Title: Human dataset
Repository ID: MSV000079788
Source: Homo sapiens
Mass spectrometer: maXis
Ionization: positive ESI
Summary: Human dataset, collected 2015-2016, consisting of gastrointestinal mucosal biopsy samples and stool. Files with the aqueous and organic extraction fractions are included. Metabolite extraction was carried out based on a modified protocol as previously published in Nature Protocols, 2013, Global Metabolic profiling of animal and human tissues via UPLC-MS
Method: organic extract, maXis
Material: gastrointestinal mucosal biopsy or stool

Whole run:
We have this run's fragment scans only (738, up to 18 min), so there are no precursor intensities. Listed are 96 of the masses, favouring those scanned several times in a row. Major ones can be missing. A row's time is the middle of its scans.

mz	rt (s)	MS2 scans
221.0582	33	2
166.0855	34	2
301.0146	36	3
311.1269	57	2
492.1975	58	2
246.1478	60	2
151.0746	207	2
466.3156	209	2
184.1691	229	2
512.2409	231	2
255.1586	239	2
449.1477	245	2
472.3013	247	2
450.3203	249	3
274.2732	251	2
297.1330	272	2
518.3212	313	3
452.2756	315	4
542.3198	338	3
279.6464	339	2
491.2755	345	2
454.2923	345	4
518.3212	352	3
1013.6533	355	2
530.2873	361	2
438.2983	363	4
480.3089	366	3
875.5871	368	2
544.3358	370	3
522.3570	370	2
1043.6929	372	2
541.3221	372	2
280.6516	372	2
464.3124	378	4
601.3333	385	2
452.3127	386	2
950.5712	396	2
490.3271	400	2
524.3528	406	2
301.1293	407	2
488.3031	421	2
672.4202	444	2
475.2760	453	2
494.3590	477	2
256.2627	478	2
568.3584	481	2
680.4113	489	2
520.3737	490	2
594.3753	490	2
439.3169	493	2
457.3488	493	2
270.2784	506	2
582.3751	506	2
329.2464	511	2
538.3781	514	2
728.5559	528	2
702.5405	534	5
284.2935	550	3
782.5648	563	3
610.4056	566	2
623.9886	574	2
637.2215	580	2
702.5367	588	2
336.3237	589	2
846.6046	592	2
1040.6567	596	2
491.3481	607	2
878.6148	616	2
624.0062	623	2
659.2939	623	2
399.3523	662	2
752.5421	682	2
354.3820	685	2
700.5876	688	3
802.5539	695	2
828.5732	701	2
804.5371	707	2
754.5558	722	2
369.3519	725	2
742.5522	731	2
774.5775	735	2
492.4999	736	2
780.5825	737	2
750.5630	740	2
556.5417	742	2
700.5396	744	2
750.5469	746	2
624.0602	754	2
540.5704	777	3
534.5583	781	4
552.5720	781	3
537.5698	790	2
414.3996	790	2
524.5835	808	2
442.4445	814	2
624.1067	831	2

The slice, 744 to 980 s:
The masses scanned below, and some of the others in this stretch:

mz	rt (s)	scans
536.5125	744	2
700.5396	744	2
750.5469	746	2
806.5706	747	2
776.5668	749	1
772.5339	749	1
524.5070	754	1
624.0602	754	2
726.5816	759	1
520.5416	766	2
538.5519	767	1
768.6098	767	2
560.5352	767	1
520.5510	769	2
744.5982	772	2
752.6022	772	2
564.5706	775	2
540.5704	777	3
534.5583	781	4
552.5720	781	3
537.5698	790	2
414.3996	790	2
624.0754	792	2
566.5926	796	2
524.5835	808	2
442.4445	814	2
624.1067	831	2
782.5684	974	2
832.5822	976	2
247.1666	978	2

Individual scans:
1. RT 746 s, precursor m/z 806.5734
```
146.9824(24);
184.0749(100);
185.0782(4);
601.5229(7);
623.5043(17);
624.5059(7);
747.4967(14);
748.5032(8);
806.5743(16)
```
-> Losses from the precursor: C3H9N to 747.4967. C46H81NO8P+; most likely C46H80NO8P as [M+H]+. No structure assigned. This scan alone may not settle the call. (p = 0.83)

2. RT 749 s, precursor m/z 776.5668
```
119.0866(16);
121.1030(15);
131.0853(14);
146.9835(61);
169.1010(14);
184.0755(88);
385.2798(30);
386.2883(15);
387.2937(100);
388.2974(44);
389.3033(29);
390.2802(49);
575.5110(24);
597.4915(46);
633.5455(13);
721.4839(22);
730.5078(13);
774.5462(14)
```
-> Tentative composition C45H79NO7P+. This scan alone may not settle the call. (p = 0.60)

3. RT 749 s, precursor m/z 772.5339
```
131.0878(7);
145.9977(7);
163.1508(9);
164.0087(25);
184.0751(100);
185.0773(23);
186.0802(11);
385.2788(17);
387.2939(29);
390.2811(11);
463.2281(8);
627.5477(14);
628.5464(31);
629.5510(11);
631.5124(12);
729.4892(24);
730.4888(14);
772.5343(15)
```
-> Losses from the precursor: C3H6 to 730.4888, C2H8NO4P to 631.5124. Formula: undetermined. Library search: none.

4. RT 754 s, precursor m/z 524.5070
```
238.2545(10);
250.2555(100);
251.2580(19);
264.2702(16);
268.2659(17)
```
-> Tentative composition C33H66NO3+. This ion alone may not settle the call. Much of the strong signal is not assigned to this ion.

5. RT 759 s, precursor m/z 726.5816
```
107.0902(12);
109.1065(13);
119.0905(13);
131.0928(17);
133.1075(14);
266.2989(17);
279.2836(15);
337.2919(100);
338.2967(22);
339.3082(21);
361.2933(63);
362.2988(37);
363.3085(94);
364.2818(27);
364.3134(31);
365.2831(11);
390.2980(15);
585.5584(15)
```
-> Losses from the precursor: C2H8NO4P to 585.5584. Tentative composition C42H81NO6P+. This ion alone may not settle the call.

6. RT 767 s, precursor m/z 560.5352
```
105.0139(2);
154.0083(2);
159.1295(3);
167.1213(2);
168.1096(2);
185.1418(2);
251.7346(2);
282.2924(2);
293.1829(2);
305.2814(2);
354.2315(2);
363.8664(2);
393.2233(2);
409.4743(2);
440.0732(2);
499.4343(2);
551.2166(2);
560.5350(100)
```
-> Tentative composition C35H71NNaO2+. This ion alone may not settle the call.

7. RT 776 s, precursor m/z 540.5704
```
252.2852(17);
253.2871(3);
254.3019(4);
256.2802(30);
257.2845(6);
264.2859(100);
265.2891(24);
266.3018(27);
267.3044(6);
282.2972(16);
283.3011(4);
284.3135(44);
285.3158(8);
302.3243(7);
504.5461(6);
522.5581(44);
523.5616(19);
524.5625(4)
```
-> Losses from the precursor: H2O to 522.5581. Fragments: 522.5581 C35H72NO+, 504.5461 C35H70N+. Tentative composition C35H74NO2+. Much of the strong signal is not assigned to this ion.

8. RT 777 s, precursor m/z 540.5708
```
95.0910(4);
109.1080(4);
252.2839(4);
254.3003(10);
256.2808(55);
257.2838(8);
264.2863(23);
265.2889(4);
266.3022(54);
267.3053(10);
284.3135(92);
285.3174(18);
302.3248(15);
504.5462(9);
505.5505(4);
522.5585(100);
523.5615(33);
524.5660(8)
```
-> Losses from the precursor: H2O to 522.5585. Tentative composition C35H74NO2+. Much of the strong signal is not assigned to this ion.

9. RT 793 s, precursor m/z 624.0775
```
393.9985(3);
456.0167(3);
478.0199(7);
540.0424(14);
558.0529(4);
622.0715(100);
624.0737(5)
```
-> Ranked ion formulas (unconfirmed): C17H28N3O18P2+, score 0.17. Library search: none.

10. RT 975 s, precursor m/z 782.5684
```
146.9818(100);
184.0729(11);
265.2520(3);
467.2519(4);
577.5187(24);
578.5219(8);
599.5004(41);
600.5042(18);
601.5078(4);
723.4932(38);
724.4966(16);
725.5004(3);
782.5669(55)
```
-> C42H82NNaO8P+; most likely C42H82NO8P as [M+Na]+. No structure assigned. (p = 0.95) Likely class: Glycerophospholipids.

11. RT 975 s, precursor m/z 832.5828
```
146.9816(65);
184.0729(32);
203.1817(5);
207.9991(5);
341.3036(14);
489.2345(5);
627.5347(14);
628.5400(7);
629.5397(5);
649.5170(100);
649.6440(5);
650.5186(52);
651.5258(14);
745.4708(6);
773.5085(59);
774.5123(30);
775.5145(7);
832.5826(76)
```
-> Losses from the precursor: C3H9N to 773.5085. Fragment formulas: 773.5085 C43H75NaO8P+, 745.4708 C41H71NaO8P+, 341.3036 C21H41O3+, 146.9816 C2H5NaO4P+. Tentative composition C46H84NNaO8P+. (p = 0.61) Likely class: Glycerophospholipids.

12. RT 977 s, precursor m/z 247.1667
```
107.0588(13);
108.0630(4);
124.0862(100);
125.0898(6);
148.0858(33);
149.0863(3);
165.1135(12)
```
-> Fragments: 165.1135 C8H13N4+, 148.0858 C8H10N3+, 124.0862 C6H10N3+, 107.0588 C6H7N2+. Tentative composition C12H19N6+. (p = 0.74)

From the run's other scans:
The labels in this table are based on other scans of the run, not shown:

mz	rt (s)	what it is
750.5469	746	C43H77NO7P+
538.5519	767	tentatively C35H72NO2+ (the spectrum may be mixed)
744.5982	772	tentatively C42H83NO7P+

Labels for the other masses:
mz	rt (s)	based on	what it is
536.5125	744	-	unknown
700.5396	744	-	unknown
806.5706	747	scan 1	probably C46H80NO8P [M+H]+
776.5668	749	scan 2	tentatively C45H79NO7P+
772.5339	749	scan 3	unknown
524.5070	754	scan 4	tentatively C33H66NO3+ (the spectrum may be mixed)
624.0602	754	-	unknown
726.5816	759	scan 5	tentatively C42H81NO6P+
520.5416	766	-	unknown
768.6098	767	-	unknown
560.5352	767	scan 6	tentatively C35H71NNaO2+
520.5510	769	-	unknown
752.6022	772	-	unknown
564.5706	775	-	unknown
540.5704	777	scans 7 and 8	tentatively C35H74NO2+ (the spectrum may be mixed)
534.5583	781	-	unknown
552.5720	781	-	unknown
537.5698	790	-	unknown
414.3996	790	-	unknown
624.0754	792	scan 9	unknown
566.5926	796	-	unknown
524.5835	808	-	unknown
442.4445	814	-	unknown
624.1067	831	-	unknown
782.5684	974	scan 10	probably C42H82NO8P [M+Na]+
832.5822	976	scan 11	tentatively C46H84NNaO8P+
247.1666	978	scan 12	tentatively C12H19N6+